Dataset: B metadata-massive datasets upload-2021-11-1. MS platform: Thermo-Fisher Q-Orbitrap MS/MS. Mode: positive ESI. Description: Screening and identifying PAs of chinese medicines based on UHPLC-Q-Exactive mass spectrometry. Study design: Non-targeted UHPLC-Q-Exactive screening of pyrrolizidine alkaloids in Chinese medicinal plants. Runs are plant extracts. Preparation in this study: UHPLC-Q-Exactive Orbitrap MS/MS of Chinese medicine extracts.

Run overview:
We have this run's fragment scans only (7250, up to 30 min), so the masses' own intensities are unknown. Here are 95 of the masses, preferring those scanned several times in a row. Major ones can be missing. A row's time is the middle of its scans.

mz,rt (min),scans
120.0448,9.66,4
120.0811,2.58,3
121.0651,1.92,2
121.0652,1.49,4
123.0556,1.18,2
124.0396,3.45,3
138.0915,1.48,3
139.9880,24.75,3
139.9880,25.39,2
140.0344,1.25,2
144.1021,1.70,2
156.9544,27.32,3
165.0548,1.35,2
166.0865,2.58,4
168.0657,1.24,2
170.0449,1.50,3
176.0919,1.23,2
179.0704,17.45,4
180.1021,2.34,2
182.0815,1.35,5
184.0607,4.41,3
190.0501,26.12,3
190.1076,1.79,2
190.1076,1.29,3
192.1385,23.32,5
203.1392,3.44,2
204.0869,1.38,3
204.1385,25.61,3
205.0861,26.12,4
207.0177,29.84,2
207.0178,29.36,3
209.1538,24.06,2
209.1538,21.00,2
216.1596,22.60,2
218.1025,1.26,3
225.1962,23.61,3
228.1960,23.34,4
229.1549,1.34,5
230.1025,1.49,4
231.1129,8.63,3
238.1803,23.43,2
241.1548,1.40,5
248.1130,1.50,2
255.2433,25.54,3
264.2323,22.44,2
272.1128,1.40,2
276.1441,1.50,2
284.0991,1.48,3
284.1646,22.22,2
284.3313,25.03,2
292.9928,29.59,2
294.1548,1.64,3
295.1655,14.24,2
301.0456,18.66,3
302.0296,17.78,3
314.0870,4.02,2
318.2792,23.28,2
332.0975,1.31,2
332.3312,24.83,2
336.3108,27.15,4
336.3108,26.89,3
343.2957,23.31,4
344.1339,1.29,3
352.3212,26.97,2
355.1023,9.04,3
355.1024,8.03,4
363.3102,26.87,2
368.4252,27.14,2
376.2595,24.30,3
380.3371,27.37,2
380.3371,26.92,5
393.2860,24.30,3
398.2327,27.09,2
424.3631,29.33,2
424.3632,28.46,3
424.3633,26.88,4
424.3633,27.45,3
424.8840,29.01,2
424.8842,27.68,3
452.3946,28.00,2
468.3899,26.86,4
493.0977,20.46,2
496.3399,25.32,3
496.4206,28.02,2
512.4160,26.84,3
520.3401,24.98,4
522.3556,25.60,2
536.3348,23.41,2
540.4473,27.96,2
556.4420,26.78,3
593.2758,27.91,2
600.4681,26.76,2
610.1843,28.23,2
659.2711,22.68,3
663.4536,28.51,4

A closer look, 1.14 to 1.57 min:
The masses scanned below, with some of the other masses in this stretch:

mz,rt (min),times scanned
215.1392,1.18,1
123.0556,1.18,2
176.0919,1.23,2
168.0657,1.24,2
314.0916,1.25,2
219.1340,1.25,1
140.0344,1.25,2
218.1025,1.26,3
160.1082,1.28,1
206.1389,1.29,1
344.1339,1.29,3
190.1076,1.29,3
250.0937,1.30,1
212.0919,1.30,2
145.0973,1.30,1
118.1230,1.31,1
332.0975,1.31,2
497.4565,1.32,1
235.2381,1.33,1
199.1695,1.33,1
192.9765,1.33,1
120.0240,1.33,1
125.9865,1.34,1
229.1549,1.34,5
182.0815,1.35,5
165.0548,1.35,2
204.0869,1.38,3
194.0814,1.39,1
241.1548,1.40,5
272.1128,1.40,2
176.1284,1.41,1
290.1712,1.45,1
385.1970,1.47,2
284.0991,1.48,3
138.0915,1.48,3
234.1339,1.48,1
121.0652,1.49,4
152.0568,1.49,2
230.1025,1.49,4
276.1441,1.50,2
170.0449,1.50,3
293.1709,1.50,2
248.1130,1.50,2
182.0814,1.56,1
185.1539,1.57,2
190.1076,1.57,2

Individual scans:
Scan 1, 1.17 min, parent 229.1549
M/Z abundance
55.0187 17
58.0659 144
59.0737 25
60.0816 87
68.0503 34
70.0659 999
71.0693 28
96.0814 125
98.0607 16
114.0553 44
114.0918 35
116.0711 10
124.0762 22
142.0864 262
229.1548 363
Composition C11H21N2O3+; not identified further. Class: Carboxylic acids and derivatives.
Annotated peaks: 229.1548 C11H21N2O3+ (precursor); 142.0864 C7H12NO2+ (C4H9NO lost); 114.0553 C5H8NO2+; 96.0814 C6H10N+; 70.0659 C4H8N+; 60.0816 C3H10N+; 58.0659 C3H8N+

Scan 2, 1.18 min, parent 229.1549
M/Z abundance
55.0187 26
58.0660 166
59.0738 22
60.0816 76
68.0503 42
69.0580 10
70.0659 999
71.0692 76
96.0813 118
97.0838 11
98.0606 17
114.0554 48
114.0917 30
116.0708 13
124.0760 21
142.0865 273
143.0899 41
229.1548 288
Composition C11H21N2O3+; not identified further. Class: Carboxylic acids and derivatives.
Annotated peaks: 229.1548 C11H21N2O3+ (precursor); 142.0865 C7H12NO2+ (C4H9NO lost); 114.0554 C5H8NO2+; 96.0813 C6H10N+; 70.0659 C4H8N+; 68.0503 C4H6N+; 60.0816 C3H10N+; 58.0660 C3H8N+

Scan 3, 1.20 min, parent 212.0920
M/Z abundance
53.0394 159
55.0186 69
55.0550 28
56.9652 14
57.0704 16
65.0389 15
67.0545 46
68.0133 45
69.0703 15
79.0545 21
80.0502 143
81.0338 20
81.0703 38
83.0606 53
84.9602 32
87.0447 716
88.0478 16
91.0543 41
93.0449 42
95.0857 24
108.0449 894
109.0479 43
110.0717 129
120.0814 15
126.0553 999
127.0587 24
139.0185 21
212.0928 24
Composition C10H14NO4+; not identified further.
Annotated peaks: 212.0928 C10H14NO4+ (precursor); 126.0553 C6H8NO2+ (C4H6O2 lost); 108.0449 C6H6NO+; 91.0543 C7H7+; 87.0447 C4H7O2+; 80.0502 C5H6N+; 68.0133 C3H2NO+; 67.0545 C5H7+; 55.0186 C3H3O+; 53.0394 C4H5+
Ranked candidates for C10H13NO4 [M+H]+: 0.15 4-[2-formyl-5-(hydroxymethyl)pyrrol-1-yl]butanoic acid, O=Cc1ccc(CO)n1CCCC(=O)O; 0.08 4-[5-hydroxy-2-(hydroxymethyl)pyridin-1-ium-1-yl]butanoate, O=C([O-])CCC[n+]1cc(O)ccc1CO; 0.03 4-(3-hydroxy-2-methyl-4-oxo-1-pyridinyl)butanoic acid, Cc1c(O)c(=O)ccn1CCCC(=O)O; 0.74 not listed

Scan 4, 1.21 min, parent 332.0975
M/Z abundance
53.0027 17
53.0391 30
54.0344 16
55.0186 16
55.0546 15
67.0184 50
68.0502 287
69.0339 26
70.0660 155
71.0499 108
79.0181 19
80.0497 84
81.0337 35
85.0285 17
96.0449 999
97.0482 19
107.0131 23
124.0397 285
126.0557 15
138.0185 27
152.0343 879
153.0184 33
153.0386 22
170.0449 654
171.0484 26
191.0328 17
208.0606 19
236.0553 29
Likely formula C13H17NO9 ([M+H]+, ion C13H18NO9+).
Annotated peaks: 170.0449 C7H8NO4+; 152.0343 C7H6NO3+; 124.0397 C6H6NO2+; 96.0449 C5H6NO+; 80.0497 C5H6N+; 71.0499 C4H7O+; 70.0660 C4H8N+; 68.0502 C4H6N+; 67.0184 C4H3O+

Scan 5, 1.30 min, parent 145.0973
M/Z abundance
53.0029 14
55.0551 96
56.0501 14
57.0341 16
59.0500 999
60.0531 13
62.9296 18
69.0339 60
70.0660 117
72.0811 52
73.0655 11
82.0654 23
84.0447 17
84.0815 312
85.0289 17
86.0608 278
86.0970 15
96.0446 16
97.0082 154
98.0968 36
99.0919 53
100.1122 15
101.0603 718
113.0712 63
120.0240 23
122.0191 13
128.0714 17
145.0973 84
Likely formula C6H12N2O2 ([M+H]+, ion C6H13N2O2+).
Annotated peaks: 145.0973 C6H13N2O2+ (precursor); 113.0712 C5H9N2O+ (CH4O lost); 101.0603 C5H9O2+ (CH4N2 lost); 99.0919 C5H11N2+ (CH2O2 lost); 86.0608 C4H8NO+ (C2H5NO lost); 84.0815 C5H10N+ (CH3NO2 lost); 72.0811 C4H10N+ (C2H3NO2 lost); 70.0660 C4H8N+ (C2H5NO2 lost); 69.0339 C4H5O+ (C2H8N2O lost); 59.0500 C3H7O+ (C3H6N2O lost); 55.0551 C4H7+ (C2H6N2O2 lost)

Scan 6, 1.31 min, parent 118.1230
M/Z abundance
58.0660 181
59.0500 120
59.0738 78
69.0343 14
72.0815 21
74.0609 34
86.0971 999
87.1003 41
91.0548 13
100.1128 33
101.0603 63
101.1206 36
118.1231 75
Composition C6H16NO+; not identified further.
Annotated peaks: 118.1231 C6H16NO+ (precursor); 86.0971 C5H12N+ (CH4O lost); 59.0500 C3H7O+ (C3H9N lost); 58.0660 C3H8N+ (C3H8O lost)
Ranked candidates for C6H15NO [M+H]+: 0.11 N,N-diethylethanamine oxide, CC[N+]([O-])(CC)CC; 0.89 not listed

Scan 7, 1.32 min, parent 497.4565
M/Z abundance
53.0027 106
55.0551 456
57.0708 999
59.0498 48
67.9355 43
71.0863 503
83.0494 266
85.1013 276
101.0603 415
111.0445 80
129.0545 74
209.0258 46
Ion formula probably C31H61O4+. Class: Fatty Acyls.
Annotated peaks: 129.0545 C6H9O3+; 111.0445 C6H7O2+; 101.0603 C5H9O2+; 85.1013 C6H13+; 83.0494 C5H7O+; 71.0863 C5H11+; 59.0498 C3H7O+; 57.0708 C4H9+; 55.0551 C4H7+; 53.0027 C3HO+

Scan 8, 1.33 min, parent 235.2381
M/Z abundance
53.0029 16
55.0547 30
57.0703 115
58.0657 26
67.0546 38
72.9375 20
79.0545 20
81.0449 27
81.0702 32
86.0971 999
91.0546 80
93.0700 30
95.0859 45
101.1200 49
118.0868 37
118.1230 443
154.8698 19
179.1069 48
Ion formula probably C12H31N2O2+.
Annotated peaks: 118.1230 C6H16NO+; 95.0859 C7H11+; 86.0971 C5H12N+; 57.0703 C4H9+

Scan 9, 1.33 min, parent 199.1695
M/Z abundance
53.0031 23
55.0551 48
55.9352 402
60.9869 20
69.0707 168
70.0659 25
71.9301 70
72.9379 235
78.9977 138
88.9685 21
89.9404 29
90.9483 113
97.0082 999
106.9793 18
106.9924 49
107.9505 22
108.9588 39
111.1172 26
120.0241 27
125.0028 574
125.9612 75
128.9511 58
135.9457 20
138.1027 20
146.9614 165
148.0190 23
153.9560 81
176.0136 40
Ion formula probably C12H23O2+. This spectrum alone may not be enough to confirm it. Much of the strong signal is not assigned to this ion.

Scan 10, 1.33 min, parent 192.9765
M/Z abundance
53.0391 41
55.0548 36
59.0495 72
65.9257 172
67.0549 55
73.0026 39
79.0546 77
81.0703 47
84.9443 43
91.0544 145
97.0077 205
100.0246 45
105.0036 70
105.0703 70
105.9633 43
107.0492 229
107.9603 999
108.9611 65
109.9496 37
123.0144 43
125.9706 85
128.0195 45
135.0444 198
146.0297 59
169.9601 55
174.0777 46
Unknown.

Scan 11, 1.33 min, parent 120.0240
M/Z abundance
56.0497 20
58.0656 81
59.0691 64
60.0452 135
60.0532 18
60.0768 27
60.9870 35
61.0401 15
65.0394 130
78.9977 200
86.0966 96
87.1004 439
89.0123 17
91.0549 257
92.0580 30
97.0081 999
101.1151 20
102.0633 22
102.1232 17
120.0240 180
Unassigned.

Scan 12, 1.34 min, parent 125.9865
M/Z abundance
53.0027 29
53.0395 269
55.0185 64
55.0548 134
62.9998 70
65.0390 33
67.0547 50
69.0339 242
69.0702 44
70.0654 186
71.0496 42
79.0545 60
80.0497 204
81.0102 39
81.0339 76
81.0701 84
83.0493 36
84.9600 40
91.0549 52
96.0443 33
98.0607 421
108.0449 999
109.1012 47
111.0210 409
Not annotated.

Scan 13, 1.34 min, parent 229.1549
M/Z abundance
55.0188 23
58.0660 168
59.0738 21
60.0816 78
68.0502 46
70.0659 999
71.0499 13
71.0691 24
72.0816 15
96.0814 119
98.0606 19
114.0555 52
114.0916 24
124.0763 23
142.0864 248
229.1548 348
Composition C11H21N2O3+; not identified further. Class: Carboxylic acids and derivatives.
Annotated peaks: 229.1548 C11H21N2O3+ (precursor); 142.0864 C7H12NO2+ (C4H9NO lost); 114.0555 C5H8NO2+; 96.0814 C6H10N+; 70.0659 C4H8N+; 68.0502 C4H6N+; 60.0816 C3H10N+; 58.0660 C3H8N+

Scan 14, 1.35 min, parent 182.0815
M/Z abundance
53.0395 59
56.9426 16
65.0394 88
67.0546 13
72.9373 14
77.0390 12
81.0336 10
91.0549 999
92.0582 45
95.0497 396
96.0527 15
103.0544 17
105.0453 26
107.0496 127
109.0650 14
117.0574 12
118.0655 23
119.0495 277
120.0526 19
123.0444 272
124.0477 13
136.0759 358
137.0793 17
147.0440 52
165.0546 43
Putatively Tyrosine (C9H11NO3, [M+H]+): NC(Cc1ccc(O)cc1)C(=O)O. Belongs to Carboxylic acids and derivatives.
Annotated peaks: 165.0546 C9H9O3+ (NH3 lost); 147.0440 C9H7O2+ (H2O + NH3 lost); 136.0759 C8H10NO+ tyrosine immonium; 123.0444 C7H7O2+ (C2H5NO lost); 119.0495 C8H7O+ (CH5NO2 lost); 118.0655 C8H8N+ (CH2O2 + H2O lost); 109.0650 C7H9O+ from *Cc1ccc(O)cc1; 107.0496 C7H7O+ hydroxybenzyl; 103.0544 C8H7+ (CH5NO3 lost); 95.0497 C6H7O+ from *c1ccc(O)cc1; 91.0549 C7H7+ benzyl/tropylium; 77.0390 C6H5+ phenyl; 67.0546 C5H7+; 65.0394 C5H5+

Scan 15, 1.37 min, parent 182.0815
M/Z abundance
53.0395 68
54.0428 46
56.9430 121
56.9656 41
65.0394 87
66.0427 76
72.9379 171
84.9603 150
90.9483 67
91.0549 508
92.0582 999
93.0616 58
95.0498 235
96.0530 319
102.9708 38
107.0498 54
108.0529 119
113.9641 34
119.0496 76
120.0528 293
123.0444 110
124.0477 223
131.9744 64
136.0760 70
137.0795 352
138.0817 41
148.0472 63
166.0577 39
Composition C9H12NO3+; not identified further. Much of the strong signal is not assigned to this ion.

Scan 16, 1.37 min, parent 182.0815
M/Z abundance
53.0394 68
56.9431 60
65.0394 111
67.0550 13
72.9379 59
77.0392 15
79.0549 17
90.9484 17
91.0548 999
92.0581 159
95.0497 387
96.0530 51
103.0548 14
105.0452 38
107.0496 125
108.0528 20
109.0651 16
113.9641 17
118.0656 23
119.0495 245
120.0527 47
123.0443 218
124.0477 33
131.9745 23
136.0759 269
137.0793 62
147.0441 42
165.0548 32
C9H11NO3, seen as [M+H]+. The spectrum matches Tyrosine, c1cc(O)ccc1CC(N)C(=O)O (MSI level 2). Class: Organic acids and derivatives / Carboxylic acids and derivatives.
Annotated peaks: 165.0548 C9H9O3+ (NH3 lost); 147.0441 C9H7O2+ (H2O + NH3 lost); 136.0759 C8H10NO+ tyrosine immonium; 123.0443 C7H7O2+ (C2H5NO lost); 119.0495 C8H7O+ (CH5NO2 lost); 118.0656 C8H8N+ (CH2O2 + H2O lost); 109.0651 C7H9O+ from *Cc1ccc(O)cc1; 107.0496 C7H7O+ hydroxybenzyl; 103.0548 C8H7+ (CH5NO3 lost); 95.0497 C6H7O+ from *c1ccc(O)cc1; 91.0548 C7H7+ benzyl/tropylium; 77.0392 C6H5+ phenyl; 67.0550 C5H7+; 65.0394 C5H5+

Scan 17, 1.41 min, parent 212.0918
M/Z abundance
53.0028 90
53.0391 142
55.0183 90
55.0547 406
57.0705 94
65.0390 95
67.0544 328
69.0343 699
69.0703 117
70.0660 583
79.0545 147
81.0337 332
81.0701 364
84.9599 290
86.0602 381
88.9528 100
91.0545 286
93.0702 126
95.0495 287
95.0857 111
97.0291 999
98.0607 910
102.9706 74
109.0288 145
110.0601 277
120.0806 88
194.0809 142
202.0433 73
Composition C10H14NO4+; not identified further.
Annotated peaks: 194.0809 C10H12NO3+ (H2O lost); 120.0806 C8H10N+ (C2H4O4 lost); 110.0601 C6H8NO+; 109.0288 C6H5O2+; 98.0607 C5H8NO+; 97.0291 C5H5O2+; 95.0857 C7H11+; 95.0495 C6H7O+; 93.0702 C7H9+; 91.0545 C7H7+; 86.0602 C4H8NO+; 81.0701 C6H9+; 81.0337 C5H5O+; 79.0545 C6H7+; 70.0660 C4H8N+; 69.0703 C5H9+; 69.0343 C4H5O+; 67.0544 C5H7+; 65.0390 C5H5+; 57.0705 C4H9+; 55.0547 C4H7+; 55.0183 C3H3O+; 53.0391 C4H5+; 53.0028 C3HO+
Ranked candidates: 0.06 (2-oxopyrrolidin-1-yl)methyl 4-oxopent-2-enoate, CC(=O)C=CC(=O)OCN1CCCC1=O as [M+H]+; 0.04 4-(2,6-dioxopiperidin-1-yl)-2-methylbut-2-enoic acid, CC(=CCN1C(=O)CCCC1=O)C(=O)O as [M+H]+; 0.03 furan-2-yl(furan-2-ylmethoxy)methanol, OC(OCc1ccco1)c1ccco1 as [M+NH4]+; 0.87 not listed

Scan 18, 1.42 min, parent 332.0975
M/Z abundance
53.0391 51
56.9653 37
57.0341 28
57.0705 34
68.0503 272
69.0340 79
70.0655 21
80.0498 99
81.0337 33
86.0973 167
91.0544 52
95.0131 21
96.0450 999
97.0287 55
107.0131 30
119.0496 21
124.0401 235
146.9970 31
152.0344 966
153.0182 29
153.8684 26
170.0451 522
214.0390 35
Likely formula C13H17NO9 ([M+H]+, ion C13H18NO9+).
Annotated peaks: 170.0451 C7H8NO4+; 152.0344 C7H6NO3+; 124.0401 C6H6NO2+; 97.0287 C5H5O2+; 96.0450 C5H6NO+; 91.0544 C7H7+; 86.0973 C5H12N+; 80.0498 C5H6N+; 69.0340 C4H5O+; 68.0503 C4H6N+; 53.0391 C4H5+

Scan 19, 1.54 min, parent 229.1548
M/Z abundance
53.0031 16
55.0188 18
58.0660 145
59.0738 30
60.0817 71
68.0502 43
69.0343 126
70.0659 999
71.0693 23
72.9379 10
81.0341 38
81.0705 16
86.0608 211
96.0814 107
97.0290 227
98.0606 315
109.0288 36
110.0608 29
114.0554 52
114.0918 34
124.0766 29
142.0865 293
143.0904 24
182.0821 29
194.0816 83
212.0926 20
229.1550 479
Likely Tmap, CC(C(=O)N1CCCC1C(=O)[O-])[N+](C)(C)C (C11H21N2O3, [M]+).
Annotated peaks: 229.1550 C11H21N2O3+ (precursor); 142.0865 C7H12NO2+ (C4H9NO lost); 114.0554 C5H8NO2+; 98.0606 C5H8NO+; 97.0290 C5H5O2+; 96.0814 C6H10N+; 86.0608 C4H8NO+; 70.0659 C4H8N+ pyrrolinium (proline/pyrrolidine immonium); 69.0343 C4H5O+; 68.0502 C4H6N+; 60.0817 C3H10N+ protonated trimethylamine; 58.0660 C3H8N+
Ranked candidates for C11H20N2O3 [M]+: 0.76 Tmap, CC(C(=O)N1CCCC1C(=O)[O-])[N+](C)(C)C; 0.24 not listed

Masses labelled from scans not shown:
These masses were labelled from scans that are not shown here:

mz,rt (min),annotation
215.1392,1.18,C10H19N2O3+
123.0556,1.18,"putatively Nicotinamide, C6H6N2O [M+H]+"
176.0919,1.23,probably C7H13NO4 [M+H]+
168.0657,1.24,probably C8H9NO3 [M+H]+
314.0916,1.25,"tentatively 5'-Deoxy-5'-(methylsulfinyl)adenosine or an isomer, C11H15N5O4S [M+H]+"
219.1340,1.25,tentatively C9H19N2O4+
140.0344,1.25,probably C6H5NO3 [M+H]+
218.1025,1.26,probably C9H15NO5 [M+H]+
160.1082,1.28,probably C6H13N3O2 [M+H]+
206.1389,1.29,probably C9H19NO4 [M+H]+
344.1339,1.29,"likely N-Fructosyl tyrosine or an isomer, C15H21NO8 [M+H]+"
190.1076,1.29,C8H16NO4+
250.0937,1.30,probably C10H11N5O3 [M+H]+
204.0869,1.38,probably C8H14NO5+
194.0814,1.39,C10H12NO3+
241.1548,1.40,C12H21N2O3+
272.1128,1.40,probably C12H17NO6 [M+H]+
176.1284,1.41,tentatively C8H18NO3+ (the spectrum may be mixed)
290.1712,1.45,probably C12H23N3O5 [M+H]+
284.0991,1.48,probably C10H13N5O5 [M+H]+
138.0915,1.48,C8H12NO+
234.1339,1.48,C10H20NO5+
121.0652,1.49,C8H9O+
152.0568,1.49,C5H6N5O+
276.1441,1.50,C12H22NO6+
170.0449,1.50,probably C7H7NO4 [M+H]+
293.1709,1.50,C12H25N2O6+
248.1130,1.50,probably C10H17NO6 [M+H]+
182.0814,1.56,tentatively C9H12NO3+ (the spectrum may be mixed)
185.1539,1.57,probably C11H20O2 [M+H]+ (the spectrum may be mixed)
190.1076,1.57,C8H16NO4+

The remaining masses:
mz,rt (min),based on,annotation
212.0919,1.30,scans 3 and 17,C10H14NO4+
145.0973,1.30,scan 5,probably C6H12N2O2 [M+H]+
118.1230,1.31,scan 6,C6H16NO+
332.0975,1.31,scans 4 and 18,probably C13H17NO9 [M+H]+
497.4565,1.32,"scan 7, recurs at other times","tentatively C31H61O4+ (perhaps background, or a peak's tail)"
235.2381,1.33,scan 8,tentatively C12H31N2O2+
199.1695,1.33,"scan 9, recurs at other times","tentatively C12H23O2+ (the spectrum may be mixed) (perhaps background, or a peak's tail)"
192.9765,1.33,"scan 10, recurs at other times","unassigned (perhaps background, or a peak's tail)"
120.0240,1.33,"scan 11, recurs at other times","unassigned (perhaps background, or a peak's tail)"
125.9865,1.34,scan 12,unassigned
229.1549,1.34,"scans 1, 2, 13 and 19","likely Tmap, C11H21N2O3 [M]+"
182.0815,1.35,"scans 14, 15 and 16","putatively Tyrosine, C9H11NO3 [M+H]+"
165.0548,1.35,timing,probably [M+H-NH3]+ of the molecule that gives 182.0815 (putatively Tyrosine)
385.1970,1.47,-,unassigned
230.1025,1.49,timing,probably [M+H-H2O]+ of the molecule that gives 248.1130 (C10H17NO6)

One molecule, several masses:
- At 1.35 min, 2 masses probably come from one molecule, putatively Tyrosine (C9H11NO3): 182.0815 [M+H]+ and 165.0548 [M+H-NH3]+.
- At 1.50 min, 2 masses probably come from one molecule, C10H17NO6: 248.1130 [M+H]+ and 230.1025 [M+H-H2O]+.